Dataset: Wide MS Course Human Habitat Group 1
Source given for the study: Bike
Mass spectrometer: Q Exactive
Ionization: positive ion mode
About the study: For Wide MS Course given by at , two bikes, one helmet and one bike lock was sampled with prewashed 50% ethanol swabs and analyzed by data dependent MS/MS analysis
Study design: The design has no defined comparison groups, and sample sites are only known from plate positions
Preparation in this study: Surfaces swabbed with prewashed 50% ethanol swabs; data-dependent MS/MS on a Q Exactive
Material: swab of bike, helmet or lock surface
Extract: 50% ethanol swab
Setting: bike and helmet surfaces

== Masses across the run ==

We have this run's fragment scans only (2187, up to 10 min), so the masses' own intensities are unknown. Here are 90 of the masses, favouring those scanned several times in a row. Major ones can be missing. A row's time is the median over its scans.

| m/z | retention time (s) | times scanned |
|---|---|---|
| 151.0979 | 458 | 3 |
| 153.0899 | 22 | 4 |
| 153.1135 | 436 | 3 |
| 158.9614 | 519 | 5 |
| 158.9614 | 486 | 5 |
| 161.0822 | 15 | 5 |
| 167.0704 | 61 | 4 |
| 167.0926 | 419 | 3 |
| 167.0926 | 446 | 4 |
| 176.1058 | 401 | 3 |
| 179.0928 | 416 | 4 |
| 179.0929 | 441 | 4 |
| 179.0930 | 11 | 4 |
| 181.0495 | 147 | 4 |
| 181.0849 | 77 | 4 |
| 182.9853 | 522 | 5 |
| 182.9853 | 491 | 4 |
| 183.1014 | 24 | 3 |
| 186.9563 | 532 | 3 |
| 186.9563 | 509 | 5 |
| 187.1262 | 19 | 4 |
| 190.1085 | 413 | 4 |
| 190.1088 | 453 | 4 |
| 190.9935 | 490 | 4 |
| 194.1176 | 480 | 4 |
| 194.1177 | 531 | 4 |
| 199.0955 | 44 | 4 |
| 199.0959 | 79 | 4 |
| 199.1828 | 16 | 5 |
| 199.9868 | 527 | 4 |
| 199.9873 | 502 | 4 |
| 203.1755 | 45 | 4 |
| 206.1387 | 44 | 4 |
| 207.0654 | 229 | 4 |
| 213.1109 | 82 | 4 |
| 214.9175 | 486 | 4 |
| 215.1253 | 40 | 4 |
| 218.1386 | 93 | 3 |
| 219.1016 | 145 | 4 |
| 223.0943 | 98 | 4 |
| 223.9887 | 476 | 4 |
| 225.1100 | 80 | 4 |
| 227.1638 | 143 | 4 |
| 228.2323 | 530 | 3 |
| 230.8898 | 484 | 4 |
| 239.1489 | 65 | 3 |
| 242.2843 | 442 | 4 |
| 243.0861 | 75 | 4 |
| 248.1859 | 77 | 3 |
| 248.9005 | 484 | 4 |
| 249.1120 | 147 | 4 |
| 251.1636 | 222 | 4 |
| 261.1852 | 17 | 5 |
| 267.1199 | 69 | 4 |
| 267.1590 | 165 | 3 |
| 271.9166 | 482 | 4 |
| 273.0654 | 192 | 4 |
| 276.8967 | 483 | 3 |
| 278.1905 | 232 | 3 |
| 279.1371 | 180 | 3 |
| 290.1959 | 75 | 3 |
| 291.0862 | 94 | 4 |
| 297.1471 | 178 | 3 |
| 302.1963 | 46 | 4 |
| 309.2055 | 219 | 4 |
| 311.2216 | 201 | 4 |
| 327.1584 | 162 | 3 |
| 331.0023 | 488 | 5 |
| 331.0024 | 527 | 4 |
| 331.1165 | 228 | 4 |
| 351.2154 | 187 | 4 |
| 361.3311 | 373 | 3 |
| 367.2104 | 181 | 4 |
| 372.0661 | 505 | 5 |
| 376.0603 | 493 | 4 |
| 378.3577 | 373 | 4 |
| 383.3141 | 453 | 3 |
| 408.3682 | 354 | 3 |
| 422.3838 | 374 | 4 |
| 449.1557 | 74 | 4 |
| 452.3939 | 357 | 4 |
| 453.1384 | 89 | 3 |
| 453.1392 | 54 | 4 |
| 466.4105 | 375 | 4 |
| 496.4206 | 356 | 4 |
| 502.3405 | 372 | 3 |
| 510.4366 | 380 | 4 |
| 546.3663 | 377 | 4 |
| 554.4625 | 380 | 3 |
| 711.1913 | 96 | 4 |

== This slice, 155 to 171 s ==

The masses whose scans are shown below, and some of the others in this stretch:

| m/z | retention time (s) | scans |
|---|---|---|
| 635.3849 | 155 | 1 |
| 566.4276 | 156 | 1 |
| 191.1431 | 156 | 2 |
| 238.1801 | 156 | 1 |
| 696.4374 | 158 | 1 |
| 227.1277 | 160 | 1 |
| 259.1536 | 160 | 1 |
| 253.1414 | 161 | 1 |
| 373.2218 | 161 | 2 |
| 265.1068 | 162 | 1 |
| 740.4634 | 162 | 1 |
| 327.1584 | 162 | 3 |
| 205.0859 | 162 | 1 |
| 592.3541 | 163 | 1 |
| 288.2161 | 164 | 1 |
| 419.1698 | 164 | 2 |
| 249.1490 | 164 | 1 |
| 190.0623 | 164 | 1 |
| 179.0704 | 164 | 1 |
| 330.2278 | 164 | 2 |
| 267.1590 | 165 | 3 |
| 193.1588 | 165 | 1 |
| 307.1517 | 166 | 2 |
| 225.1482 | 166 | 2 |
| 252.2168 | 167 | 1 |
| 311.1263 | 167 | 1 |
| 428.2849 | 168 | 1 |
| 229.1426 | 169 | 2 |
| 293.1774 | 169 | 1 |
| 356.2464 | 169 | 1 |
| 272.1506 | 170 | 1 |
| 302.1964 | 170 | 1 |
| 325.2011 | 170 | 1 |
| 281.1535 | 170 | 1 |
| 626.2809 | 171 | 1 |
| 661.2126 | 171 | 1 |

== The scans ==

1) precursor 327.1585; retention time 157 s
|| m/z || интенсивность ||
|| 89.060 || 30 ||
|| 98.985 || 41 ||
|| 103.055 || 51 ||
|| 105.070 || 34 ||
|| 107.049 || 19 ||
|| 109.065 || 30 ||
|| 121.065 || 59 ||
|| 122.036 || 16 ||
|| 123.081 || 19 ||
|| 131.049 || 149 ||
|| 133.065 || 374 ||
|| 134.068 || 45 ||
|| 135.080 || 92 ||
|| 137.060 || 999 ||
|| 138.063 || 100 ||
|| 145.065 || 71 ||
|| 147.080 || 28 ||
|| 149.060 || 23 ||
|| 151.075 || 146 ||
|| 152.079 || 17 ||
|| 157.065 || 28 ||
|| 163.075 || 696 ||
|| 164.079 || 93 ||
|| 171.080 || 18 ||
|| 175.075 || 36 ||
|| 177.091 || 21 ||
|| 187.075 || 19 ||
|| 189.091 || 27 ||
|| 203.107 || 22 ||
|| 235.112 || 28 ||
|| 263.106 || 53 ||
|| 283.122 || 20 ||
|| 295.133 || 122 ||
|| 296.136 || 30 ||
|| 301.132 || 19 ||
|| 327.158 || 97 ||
Composition C20H23O4+; not identified further.
Assigned peaks:
  327.158 C20H23O4+ (precursor)
  295.133 C19H19O3+
  263.106 C18H15O2+
  163.075 C10H11O2+
  151.075 C9H11O2+
  145.065 C10H9O+
  137.060 C8H9O2+
  135.080 C9H11O+
  133.065 C9H9O+
  131.049 C9H7O+
  121.065 C8H9O+
  103.055 C8H7+

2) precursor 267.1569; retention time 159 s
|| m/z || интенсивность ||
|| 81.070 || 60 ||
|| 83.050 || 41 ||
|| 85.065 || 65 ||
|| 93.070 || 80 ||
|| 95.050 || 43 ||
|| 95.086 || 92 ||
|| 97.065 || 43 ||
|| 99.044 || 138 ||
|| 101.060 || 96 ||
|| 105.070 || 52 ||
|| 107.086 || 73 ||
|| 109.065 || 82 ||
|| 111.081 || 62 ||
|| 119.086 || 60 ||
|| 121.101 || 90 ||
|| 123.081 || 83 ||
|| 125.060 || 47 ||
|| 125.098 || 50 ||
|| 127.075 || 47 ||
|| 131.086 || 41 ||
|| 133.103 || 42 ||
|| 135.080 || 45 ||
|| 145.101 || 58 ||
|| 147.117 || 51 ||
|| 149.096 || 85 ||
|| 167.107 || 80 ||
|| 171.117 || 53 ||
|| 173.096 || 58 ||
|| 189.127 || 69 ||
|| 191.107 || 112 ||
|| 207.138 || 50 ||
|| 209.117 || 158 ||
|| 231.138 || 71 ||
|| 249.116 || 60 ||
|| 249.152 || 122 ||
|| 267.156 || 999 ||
Likely formula C13H24O4 ([M+Na]+, ion C13H24NaO4+). This ion alone may not settle the call.
Assigned peaks:
  267.156 C13H24NaO4+ (precursor)
  207.138 C13H19O2+
  189.127 C13H17O+
  171.117 C13H15+
  167.107 C10H15O2+
  149.096 C10H13O+
  147.117 C11H15+
  145.101 C11H13+
  135.080 C9H11O+
  131.086 C10H11+
  127.075 C7H11O2+
  125.060 C7H9O2+
  123.081 C8H11O+
  121.101 C9H13+
  119.086 C9H11+
  111.081 C7H11O+
  109.065 C7H9O+
  107.086 C8H11+
  105.070 C8H9+
  101.060 C5H9O2+
  99.044 C5H7O2+
  97.065 C6H9O+
  95.086 C7H11+
  95.050 C6H7O+
  93.070 C7H9+
  85.065 C5H9O+
  83.050 C5H7O+
  81.070 C6H9+

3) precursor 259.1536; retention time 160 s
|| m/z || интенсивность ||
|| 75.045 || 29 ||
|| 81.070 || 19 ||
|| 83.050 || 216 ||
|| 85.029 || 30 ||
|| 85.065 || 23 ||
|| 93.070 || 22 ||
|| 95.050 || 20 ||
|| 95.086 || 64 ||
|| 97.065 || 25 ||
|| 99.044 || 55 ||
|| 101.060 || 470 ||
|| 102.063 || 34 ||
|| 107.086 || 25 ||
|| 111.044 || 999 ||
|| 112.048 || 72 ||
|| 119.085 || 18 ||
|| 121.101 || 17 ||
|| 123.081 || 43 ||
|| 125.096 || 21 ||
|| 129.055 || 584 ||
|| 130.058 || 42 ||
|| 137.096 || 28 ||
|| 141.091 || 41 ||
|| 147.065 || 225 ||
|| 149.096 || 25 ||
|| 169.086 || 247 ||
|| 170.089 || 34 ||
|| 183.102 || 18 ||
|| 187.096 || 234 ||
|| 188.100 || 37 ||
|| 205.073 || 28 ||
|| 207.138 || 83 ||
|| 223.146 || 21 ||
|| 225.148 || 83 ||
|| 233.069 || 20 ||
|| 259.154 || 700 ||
Tentative composition C13H23O5+.
Assigned peaks:
  259.154 C13H23O5+ (precursor)
  187.096 C9H15O4+
  169.086 C9H13O3+
  147.065 C6H11O4+
  141.091 C8H13O2+
  129.055 C6H9O3+
  123.081 C8H11O+
  111.044 C6H7O2+
  101.060 C5H9O2+
  99.044 C5H7O2+
  95.086 C7H11+
  83.050 C5H7O+

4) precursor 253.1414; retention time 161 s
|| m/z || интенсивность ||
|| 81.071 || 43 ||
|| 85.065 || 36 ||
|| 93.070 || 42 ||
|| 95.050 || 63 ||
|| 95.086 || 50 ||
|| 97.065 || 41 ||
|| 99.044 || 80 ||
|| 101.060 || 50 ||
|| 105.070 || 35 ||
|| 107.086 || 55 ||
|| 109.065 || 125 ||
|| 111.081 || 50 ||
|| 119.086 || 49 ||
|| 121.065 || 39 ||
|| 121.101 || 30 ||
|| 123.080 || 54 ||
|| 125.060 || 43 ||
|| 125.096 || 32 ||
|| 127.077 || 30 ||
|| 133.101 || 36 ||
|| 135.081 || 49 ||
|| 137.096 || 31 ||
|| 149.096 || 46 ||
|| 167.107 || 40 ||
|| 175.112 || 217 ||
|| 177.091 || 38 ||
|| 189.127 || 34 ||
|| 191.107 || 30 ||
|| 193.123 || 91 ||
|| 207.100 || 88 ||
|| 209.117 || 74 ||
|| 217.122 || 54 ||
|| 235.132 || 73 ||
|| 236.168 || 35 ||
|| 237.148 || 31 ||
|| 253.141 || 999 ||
Tentative composition C12H22NaO4+. This spectrum alone may not be enough to confirm it.
Assigned peaks:
  253.141 C12H22NaO4+ (precursor)
  207.100 C10H16NaO3+
  193.123 C12H17O2+
  175.112 C12H15O+
  167.107 C10H15O2+
  149.096 C10H13O+
  137.096 C9H13O+
  135.081 C9H11O+
  133.101 C10H13+
  125.096 C8H13O+
  125.060 C7H9O2+
  123.080 C8H11O+
  121.101 C9H13+
  121.065 C8H9O+
  119.086 C9H11+
  111.081 C7H11O+
  109.065 C7H9O+
  107.086 C8H11+
  105.070 C8H9+
  101.060 C5H9O2+
  99.044 C5H7O2+
  97.065 C6H9O+
  95.086 C7H11+
  95.050 C6H7O+
  93.070 C7H9+
  85.065 C5H9O+

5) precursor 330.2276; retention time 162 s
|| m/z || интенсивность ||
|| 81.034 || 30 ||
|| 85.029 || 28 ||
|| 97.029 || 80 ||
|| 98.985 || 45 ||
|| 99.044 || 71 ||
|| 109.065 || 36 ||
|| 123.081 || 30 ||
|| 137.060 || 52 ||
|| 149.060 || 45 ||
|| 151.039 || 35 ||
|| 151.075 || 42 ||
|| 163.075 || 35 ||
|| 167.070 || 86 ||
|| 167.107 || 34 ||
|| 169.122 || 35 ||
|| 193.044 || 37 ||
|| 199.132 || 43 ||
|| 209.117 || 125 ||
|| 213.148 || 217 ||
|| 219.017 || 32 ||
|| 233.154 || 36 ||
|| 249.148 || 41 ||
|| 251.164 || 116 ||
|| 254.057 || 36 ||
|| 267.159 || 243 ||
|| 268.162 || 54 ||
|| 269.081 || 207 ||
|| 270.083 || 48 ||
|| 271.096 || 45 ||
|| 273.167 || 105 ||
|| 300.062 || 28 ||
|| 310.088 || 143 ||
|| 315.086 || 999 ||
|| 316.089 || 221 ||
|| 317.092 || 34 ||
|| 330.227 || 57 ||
Tentative composition C17H32NO5+. A better scan would help confirm this. Some main peaks are unassigned, so the spectrum may be mixed.

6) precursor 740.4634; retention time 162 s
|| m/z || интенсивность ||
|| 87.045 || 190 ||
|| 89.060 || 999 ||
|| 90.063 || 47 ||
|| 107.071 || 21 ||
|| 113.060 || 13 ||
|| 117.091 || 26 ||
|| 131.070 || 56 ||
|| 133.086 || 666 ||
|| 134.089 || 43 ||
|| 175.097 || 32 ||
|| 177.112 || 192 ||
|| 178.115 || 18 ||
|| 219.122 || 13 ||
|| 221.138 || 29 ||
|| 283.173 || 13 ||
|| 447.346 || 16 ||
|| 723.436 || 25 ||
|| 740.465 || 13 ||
Likely HO-PEG16-OH, OCCOCCOCCOCCOCCOCCOCCOCCOCCOCCOCCOCCOCCOCCOCCOCCO (C32H66O17, [M+NH4]+). Class: Organooxygen compounds.
Candidates for C32H66O17 [M+NH4]+, with the chance of each:
  HO-PEG16-OH, OCCOCCOCCOCCOCCOCCOCCOCCOCCOCCOCCOCCOCCOCCOCCOCCO 0.84
  none of these 0.16
Assigned peaks:
  740.465 C32H70NO17+ (precursor)
  177.112 C8H17O4+ from *CCOCCOCCOCCO
  133.086 C6H13O3+ from *CCOCCOCCO
  131.070 C6H11O3+
  89.060 C4H9O2+ from *CCOCCO
  87.045 C4H7O2+

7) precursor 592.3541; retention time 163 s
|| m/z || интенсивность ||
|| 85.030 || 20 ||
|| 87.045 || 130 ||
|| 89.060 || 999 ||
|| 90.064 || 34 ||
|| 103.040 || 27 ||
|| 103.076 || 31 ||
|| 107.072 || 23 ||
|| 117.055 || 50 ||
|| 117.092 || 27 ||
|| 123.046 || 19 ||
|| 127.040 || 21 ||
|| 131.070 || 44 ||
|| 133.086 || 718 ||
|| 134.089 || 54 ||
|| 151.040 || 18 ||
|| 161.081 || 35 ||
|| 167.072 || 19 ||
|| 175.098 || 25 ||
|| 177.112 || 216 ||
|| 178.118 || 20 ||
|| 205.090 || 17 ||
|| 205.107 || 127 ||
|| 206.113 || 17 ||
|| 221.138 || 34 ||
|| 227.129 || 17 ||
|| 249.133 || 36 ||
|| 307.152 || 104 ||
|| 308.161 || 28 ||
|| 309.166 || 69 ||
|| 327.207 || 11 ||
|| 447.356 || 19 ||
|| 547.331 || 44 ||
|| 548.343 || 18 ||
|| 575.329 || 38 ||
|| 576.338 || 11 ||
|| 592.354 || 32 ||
Likely formula C25H50O14 ([M+NH4]+, ion C25H54NO14+). Class: Carboxylic acids and derivatives.
Candidates for C25H50O14 [M+NH4]+, with the chance of each:
  O=C(O)CCOCCOCCOCCOCCOCCOCCOCCOCCOCCOCCOCCO 0.13
  O=COCCOCCOCCOCCOCCOCCOCCOCCOCCOCCOCCOCCO (in silico) 0.12
  COC(=O)COCCOCCOCCOCCOCCOCCOCCOCCOCCOCCOCCO 0.09
  none of these 0.66
Assigned peaks:
  592.354 C25H54NO14+ (precursor)
  547.331 C24H51O13+
  205.107 C9H17O5+
  177.112 C8H17O4+
  133.086 C6H13O3+
  131.070 C6H11O3+
  117.055 C5H9O3+
  89.060 C4H9O2+
  87.045 C4H7O2+

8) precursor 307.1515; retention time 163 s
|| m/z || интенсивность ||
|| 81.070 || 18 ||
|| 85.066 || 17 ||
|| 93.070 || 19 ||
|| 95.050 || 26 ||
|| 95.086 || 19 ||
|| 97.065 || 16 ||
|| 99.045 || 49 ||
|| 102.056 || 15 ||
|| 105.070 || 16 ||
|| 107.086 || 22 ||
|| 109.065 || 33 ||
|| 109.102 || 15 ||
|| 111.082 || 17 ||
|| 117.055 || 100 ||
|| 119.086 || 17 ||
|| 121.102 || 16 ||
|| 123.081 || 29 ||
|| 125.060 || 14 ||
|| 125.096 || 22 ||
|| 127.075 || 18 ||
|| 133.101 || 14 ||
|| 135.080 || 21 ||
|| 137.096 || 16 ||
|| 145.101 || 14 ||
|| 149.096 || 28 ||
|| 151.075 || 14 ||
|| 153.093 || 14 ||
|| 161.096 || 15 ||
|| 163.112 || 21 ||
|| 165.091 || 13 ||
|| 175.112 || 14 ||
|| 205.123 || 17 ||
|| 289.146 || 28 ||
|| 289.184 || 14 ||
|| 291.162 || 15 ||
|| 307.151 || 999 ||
Likely formula C15H24O5 ([M+Na]+, ion C15H24NaO5+).
Assigned peaks:
  307.151 C15H24NaO5+ (precursor)
  205.123 C13H17O2+
  175.112 C12H15O+
  165.091 C10H13O2+
  163.112 C11H15O+
  161.096 C11H13O+
  151.075 C9H11O2+
  149.096 C10H13O+
  145.101 C11H13+
  137.096 C9H13O+
  135.080 C9H11O+
  133.101 C10H13+
  127.075 C7H11O2+
  125.096 C8H13O+
  125.060 C7H9O2+
  123.081 C8H11O+
  121.102 C9H13+
  119.086 C9H11+
  117.055 C5H9O3+
  109.102 C8H13+
  109.065 C7H9O+
  107.086 C8H11+
  105.070 C8H9+
  99.045 C5H7O2+
  97.065 C6H9O+
  95.086 C7H11+
  95.050 C6H7O+
  93.070 C7H9+
  81.070 C6H9+

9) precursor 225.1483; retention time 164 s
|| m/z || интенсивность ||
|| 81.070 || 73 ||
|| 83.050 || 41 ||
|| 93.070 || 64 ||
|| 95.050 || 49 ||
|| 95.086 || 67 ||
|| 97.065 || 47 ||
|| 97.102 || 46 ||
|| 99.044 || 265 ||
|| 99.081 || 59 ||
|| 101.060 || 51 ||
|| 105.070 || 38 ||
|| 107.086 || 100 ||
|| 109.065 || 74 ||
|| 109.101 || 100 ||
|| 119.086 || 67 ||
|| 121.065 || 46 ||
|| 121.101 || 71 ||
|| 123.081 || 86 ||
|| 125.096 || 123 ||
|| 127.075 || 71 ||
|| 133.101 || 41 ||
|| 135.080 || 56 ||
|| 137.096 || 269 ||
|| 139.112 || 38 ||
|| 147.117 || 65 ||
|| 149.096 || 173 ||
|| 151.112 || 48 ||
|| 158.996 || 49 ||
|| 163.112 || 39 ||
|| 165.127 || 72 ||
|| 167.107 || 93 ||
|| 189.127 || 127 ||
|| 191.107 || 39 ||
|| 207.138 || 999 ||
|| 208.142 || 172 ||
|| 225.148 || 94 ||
Composition C13H21O3+; not identified further.
Assigned peaks:
  225.148 C13H21O3+ (precursor)
  207.138 C13H19O2+
  189.127 C13H17O+
  167.107 C10H15O2+
  165.127 C11H17O+
  151.112 C10H15O+
  149.096 C10H13O+
  147.117 C11H15+
  137.096 C9H13O+
  135.080 C9H11O+
  133.101 C10H13+
  127.075 C7H11O2+
  125.096 C8H13O+
  123.081 C8H11O+
  121.101 C9H13+
  121.065 C8H9O+
  119.086 C9H11+
  109.101 C8H13+
  109.065 C7H9O+
  107.086 C8H11+
  101.060 C5H9O2+
  99.081 C6H11O+
  99.044 C5H7O2+
  97.102 C7H13+
  97.065 C6H9O+
  95.086 C7H11+
  95.050 C6H7O+
  93.070 C7H9+
  83.050 C5H7O+
  81.070 C6H9+

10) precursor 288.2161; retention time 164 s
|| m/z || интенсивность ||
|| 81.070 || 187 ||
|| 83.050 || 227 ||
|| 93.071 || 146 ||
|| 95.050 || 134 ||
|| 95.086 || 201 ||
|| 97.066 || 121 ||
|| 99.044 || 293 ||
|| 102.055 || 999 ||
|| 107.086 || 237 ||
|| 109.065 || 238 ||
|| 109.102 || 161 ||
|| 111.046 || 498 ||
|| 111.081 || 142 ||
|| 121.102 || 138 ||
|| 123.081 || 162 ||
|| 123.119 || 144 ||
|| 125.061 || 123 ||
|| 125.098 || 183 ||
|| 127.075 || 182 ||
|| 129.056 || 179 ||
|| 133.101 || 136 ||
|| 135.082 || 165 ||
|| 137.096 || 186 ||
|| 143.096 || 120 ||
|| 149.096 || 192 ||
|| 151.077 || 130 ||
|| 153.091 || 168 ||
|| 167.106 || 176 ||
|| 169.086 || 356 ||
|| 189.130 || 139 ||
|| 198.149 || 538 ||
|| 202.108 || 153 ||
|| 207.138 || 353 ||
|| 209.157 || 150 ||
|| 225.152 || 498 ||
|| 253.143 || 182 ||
Tentative composition C15H30NO4+.
Assigned peaks:
  207.138 C13H19O2+
  202.108 C9H16NO4+
  198.149 C11H20NO2+
  153.091 C9H13O2+
  149.096 C10H13O+
  137.096 C9H13O+
  133.101 C10H13+
  127.075 C7H11O2+
  123.081 C8H11O+
  121.102 C9H13+
  111.081 C7H11O+
  109.102 C8H13+
  109.065 C7H9O+
  107.086 C8H11+
  99.044 C5H7O2+
  95.086 C7H11+
  95.050 C6H7O+
  93.071 C7H9+
  83.050 C5H7O+
  81.070 C6H9+

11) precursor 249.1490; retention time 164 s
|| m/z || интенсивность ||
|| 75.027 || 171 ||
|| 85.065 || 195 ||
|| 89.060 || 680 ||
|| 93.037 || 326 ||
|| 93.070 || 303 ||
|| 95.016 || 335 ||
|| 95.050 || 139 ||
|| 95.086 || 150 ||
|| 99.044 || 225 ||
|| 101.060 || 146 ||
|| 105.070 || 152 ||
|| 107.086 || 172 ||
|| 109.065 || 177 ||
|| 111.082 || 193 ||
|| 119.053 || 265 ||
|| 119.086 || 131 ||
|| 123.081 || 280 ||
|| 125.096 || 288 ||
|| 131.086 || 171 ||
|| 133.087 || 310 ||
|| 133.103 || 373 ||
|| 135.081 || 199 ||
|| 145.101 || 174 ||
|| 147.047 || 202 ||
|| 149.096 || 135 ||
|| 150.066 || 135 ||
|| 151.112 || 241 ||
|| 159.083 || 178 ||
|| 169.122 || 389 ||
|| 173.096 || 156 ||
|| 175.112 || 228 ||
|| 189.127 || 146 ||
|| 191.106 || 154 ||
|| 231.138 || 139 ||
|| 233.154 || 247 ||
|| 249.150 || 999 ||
Likely formula C15H20O3 ([M+H]+, ion C15H21O3+).
Assigned peaks:
  249.150 C15H21O3+ (precursor)
  231.138 C15H19O2+
  191.106 C12H15O2+
  189.127 C13H17O+
  175.112 C12H15O+
  173.096 C12H13O+
  169.122 C10H17O2+
  151.112 C10H15O+
  149.096 C10H13O+
  145.101 C11H13+
  135.081 C9H11O+
  131.086 C10H11+
  125.096 C8H13O+
  123.081 C8H11O+
  119.086 C9H11+
  109.065 C7H9O+
  107.086 C8H11+
  105.070 C8H9+
  101.060 C5H9O2+
  99.044 C5H7O2+
  95.086 C7H11+
  95.050 C6H7O+
  93.070 C7H9+
  85.065 C5H9O+

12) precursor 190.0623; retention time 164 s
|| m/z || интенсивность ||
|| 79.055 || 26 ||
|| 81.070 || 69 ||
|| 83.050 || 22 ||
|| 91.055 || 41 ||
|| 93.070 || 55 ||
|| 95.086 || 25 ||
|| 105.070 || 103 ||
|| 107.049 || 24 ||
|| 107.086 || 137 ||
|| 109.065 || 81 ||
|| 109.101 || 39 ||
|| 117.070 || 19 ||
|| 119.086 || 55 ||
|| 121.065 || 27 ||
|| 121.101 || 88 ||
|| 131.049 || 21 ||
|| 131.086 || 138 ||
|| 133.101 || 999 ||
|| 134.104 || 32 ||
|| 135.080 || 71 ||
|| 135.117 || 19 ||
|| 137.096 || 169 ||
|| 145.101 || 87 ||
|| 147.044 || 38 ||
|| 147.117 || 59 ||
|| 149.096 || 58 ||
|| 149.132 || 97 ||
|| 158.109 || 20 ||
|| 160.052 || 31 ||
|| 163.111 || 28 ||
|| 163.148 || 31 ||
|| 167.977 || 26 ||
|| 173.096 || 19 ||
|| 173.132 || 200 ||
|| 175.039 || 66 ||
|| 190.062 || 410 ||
By mass alone: 109.065 C7H9O+, 107.086 C8H11+, 93.070 C7H9+, 81.070 C6H9+.

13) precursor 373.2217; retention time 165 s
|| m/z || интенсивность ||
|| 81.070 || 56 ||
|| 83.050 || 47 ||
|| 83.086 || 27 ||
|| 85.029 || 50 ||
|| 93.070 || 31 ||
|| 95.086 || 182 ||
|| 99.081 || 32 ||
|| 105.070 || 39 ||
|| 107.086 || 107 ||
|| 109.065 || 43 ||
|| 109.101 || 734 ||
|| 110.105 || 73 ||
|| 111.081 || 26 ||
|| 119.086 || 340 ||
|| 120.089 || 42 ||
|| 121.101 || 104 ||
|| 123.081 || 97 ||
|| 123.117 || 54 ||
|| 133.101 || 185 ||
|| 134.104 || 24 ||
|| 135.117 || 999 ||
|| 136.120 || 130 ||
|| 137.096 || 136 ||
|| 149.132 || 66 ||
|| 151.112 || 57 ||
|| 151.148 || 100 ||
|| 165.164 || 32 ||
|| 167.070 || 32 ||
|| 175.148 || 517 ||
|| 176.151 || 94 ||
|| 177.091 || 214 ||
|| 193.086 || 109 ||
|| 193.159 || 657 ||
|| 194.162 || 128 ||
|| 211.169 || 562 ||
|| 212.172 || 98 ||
Likely formula C19H32O7 ([M+H]+, ion C19H33O7+).
Candidates for C19H32O7 [M+H]+, with the chance of each:
  CC1=CC(=O)CC(C)(C)C1CCC(C)OC1OC(CO)C(O)C(O)C1O 0.12
  none of these 0.88
Assigned peaks:
  211.169 C13H23O2+
  193.159 C13H21O+
  193.086 C11H13O3+
  177.091 C11H13O2+
  175.148 C13H19+
  151.148 C11H19+
  151.112 C10H15O+
  149.132 C11H17+
  137.096 C9H13O+
  135.117 C10H15+
  133.101 C10H13+
  123.117 C9H15+
  123.081 C8H11O+
  121.101 C9H13+
  119.086 C9H11+
  109.101 C8H13+
  109.065 C7H9O+
  107.086 C8H11+
  95.086 C7H11+
  85.029 C4H5O2+
  83.050 C5H7O+
  81.070 C6H9+

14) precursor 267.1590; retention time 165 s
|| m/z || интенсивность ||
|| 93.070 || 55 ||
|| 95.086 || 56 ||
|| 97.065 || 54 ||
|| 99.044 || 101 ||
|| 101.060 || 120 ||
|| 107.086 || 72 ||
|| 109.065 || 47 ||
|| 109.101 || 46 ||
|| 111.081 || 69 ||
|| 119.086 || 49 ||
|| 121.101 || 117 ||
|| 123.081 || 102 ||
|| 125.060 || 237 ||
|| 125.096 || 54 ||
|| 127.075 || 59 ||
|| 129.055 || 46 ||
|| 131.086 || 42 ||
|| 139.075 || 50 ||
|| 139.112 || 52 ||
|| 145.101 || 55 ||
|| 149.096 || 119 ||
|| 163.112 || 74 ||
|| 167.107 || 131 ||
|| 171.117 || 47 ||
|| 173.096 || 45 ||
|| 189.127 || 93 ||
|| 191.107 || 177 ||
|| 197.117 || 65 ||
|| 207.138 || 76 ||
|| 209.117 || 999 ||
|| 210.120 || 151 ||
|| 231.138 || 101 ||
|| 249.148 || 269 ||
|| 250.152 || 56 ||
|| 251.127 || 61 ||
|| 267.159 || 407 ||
Composition C15H23O4+; not identified further.
Assigned peaks:
  267.159 C15H23O4+ (precursor)
  251.127 C14H19O4+
  249.148 C15H21O3+
  231.138 C15H19O2+
  209.117 C12H17O3+
  207.138 C13H19O2+
  197.117 C11H17O3+
  191.107 C12H15O2+
  189.127 C13H17O+
  173.096 C12H13O+
  171.117 C13H15+
  167.107 C10H15O2+
  163.112 C11H15O+
  149.096 C10H13O+
  145.101 C11H13+
  139.112 C9H15O+
  139.075 C8H11O2+
  131.086 C10H11+
  129.055 C6H9O3+
  127.075 C7H11O2+
  125.096 C8H13O+
  125.060 C7H9O2+
  123.081 C8H11O+
  121.101 C9H13+
  119.086 C9H11+
  111.081 C7H11O+
  109.101 C8H13+
  109.065 C7H9O+
  107.086 C8H11+
  101.060 C5H9O2+
  99.044 C5H7O2+
  97.065 C6H9O+
  95.086 C7H11+
  93.070 C7H9+

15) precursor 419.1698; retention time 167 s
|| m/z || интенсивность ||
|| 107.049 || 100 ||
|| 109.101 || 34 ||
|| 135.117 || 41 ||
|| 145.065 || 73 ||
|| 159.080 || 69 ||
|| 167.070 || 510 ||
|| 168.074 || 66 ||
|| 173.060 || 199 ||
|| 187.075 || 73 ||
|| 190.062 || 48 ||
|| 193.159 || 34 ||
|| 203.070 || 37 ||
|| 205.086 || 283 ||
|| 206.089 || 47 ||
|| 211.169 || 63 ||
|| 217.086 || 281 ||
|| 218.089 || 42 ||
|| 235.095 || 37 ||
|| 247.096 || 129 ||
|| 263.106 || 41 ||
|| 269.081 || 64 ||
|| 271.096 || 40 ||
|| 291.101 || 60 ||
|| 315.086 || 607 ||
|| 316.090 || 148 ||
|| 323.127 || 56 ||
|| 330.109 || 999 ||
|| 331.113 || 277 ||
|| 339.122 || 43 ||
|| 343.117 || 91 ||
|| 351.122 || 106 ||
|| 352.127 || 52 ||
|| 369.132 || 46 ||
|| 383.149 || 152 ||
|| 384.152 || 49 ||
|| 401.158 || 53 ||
[M+H]+ of C22H26O8; probably syringaresinol, COc1cc(C2OCC3C(c4cc(OC)c(O)c(OC)c4)OCC23)cc(OC)c1O or a near isomer.
Candidates for C22H26O8 [M+H]+, with the chance of each:
  syringaresinol, COc1cc(C2OCC3C(c4cc(OC)c(O)c(OC)c4)OCC23)cc(OC)c1O 0.47
  none of these 0.53
Assigned peaks:
  383.149 C22H23O6+
  351.122 C21H19O5+
  343.117 C19H19O6+
  339.122 C20H19O5+
  330.109 C18H18O6+•
  315.086 C17H15O6+
  291.101 C19H15O3+
  269.081 C16H13O4+
  247.096 C14H15O4+
  217.086 C13H13O3+
  205.086 C12H13O3+
  187.075 C12H11O2+
  173.060 C11H9O2+
  167.070 C9H11O3+
  159.080 C11H11O+
  145.065 C10H9O+
  135.117 C10H15+
  107.049 C7H7O+

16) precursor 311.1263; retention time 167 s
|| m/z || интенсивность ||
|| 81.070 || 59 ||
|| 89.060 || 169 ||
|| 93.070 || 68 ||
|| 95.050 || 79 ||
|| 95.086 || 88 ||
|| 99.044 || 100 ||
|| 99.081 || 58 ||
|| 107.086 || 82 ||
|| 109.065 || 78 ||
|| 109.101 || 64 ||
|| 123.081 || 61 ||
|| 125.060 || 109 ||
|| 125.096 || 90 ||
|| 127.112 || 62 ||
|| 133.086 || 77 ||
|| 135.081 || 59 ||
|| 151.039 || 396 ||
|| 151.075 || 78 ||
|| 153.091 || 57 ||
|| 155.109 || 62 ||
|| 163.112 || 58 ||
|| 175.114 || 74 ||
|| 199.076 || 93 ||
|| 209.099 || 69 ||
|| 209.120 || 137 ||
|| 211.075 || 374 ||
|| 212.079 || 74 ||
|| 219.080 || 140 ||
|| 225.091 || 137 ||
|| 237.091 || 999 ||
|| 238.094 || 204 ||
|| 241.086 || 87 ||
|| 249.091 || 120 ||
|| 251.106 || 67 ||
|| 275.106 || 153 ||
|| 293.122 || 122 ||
Losses from the precursor: 2 H2O to 275.106. By mass alone: 163.112 C11H15O+, 135.081 C9H11O+, 133.086 C6H13O3+, 127.112 C8H15O+, 125.096 C8H13O+, 125.060 C7H9O2+, 123.081 C8H11O+, 109.101 C8H13+, 109.065 C7H9O+, 107.086 C8H11+, 99.081 C6H11O+, 99.044 C5H7O2+, 95.086 C7H11+, 95.050 C6H7O+, 93.070 C7H9+, 89.060 C4H9O2+, 81.070 C6H9+. Possible markers: 89.060 (polyethylene glycol unit).

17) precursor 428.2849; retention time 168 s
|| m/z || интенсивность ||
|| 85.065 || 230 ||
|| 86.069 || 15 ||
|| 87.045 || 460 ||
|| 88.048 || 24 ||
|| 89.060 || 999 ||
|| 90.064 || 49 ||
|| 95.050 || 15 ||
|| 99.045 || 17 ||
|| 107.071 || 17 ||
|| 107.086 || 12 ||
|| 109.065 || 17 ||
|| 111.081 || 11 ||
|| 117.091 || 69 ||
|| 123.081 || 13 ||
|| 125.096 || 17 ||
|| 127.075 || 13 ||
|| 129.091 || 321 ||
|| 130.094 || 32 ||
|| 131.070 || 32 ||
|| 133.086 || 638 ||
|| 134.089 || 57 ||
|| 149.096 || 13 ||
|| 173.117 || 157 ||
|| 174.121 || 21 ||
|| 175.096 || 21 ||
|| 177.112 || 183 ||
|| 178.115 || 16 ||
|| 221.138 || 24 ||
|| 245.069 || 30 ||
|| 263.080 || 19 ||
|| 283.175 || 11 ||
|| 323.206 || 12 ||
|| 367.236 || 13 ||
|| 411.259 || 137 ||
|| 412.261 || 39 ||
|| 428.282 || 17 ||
Tentatively C=CCOCCOCCOCCOCCOCCOCCOCCOCCO (C19H38O9, [M+NH4]+).
Candidates for C19H38O9 [M+NH4]+, with the chance of each:
  C=CCOCCOCCOCCOCCOCCOCCOCCOCCO 0.61
  C=C(C)OCCOCCOCCOCCOCCOCCOCCOCCO 0.05
  none of these 0.34
Assigned peaks:
  428.282 C19H42NO9+ (precursor)
  411.259 C19H39O9+
  177.112 C8H17O4+
  173.117 C9H17O3+
  133.086 C6H13O3+
  129.091 C7H13O2+
  117.091 C6H13O2+
  89.060 C4H9O2+
  87.045 C4H7O2+
  85.065 C5H9O+

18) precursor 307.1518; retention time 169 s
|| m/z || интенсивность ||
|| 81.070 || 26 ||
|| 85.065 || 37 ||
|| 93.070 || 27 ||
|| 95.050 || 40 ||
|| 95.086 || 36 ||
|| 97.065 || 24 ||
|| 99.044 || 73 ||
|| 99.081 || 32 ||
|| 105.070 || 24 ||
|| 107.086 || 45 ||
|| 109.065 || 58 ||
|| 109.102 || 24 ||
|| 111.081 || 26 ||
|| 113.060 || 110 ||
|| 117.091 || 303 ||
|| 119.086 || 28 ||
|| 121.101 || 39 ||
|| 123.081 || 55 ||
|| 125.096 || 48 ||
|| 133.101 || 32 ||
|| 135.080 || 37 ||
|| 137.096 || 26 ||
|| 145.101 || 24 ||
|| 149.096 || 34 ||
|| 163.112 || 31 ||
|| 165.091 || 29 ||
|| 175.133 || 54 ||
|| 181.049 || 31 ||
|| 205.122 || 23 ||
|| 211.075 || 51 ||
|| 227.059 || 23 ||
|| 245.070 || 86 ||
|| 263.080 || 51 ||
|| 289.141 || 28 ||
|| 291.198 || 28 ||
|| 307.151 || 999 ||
Likely formula C15H24O5 ([M+Na]+, ion C15H24NaO5+).
Assigned peaks:
  307.151 C15H24NaO5+ (precursor)
  289.141 C15H22NaO4+
  205.122 C13H17O2+
  181.049 C9H9O4+
  175.133 C9H19O3+
  165.091 C10H13O2+
  163.112 C11H15O+
  149.096 C10H13O+
  145.101 C11H13+
  137.096 C9H13O+
  135.080 C9H11O+
  133.101 C10H13+
  125.096 C8H13O+
  123.081 C8H11O+
  121.101 C9H13+
  119.086 C9H11+
  117.091 C6H13O2+
  113.060 C6H9O2+
  111.081 C7H11O+
  109.102 C8H13+
  109.065 C7H9O+
  107.086 C8H11+
  105.070 C8H9+
  99.081 C6H11O+
  99.044 C5H7O2+
  97.065 C6H9O+
  95.086 C7H11+
  95.050 C6H7O+
  93.070 C7H9+
  85.065 C5H9O+
  81.070 C6H9+

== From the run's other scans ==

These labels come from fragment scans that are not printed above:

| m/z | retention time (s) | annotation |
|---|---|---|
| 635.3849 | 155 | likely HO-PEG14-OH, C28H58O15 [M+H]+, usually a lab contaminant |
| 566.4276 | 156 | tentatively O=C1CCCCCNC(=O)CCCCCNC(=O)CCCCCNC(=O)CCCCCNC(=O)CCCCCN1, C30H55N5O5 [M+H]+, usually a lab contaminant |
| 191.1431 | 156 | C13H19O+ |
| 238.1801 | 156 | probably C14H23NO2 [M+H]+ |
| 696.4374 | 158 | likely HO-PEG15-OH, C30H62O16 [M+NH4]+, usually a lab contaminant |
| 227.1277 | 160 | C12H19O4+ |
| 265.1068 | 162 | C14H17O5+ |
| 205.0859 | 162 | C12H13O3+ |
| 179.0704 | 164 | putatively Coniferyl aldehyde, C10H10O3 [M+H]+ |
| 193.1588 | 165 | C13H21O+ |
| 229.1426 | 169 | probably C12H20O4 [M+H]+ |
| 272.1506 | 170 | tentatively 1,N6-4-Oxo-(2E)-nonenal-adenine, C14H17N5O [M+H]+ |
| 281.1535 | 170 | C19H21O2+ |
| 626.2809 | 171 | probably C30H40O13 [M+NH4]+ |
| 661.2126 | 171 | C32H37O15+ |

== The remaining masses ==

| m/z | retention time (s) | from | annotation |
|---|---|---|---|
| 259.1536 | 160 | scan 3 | tentatively C13H23O5+ |
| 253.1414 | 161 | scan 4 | tentatively C12H22NaO4+ |
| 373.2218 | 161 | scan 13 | probably C19H32O7 [M+H]+ |
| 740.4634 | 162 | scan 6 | likely HO-PEG16-OH, C32H66O17 [M+NH4]+, usually a lab contaminant |
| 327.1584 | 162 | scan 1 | C20H23O4+ |
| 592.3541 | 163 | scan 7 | probably C25H50O14 [M+NH4]+ |
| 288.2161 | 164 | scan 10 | tentatively C15H30NO4+ |
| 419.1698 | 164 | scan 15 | likely syringaresinol or an isomer, C22H26O8 [M+H]+ |
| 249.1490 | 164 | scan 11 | probably C15H20O3 [M+H]+ |
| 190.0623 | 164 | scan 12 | no label |
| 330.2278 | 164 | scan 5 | tentatively C17H32NO5+ (the spectrum may be mixed) |
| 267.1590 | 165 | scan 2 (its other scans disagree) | probably C13H24O4 [M+Na]+ |
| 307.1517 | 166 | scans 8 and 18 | probably C15H24O5 [M+Na]+ |
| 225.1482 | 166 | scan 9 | C13H21O3+ |
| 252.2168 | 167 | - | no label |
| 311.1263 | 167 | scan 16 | no label |
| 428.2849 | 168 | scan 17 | tentatively C=CCOCCOCCOCCOCCOCCOCCOCCOCCO, C19H38O9 [M+NH4]+, usually a lab contaminant |
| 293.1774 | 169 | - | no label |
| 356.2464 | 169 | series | likely an ethoxylated polymer, one of a series 44.026 Da apart in neutral mass |
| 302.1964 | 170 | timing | probably [M+NH4]+ of the molecule that gives 307.1517 (C15H24O5) |
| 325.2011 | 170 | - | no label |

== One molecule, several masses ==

- At 166 s, 2 masses probably come from one molecule, C15H24O5: 307.1517 [M+Na]+ and 302.1964 [M+NH4]+.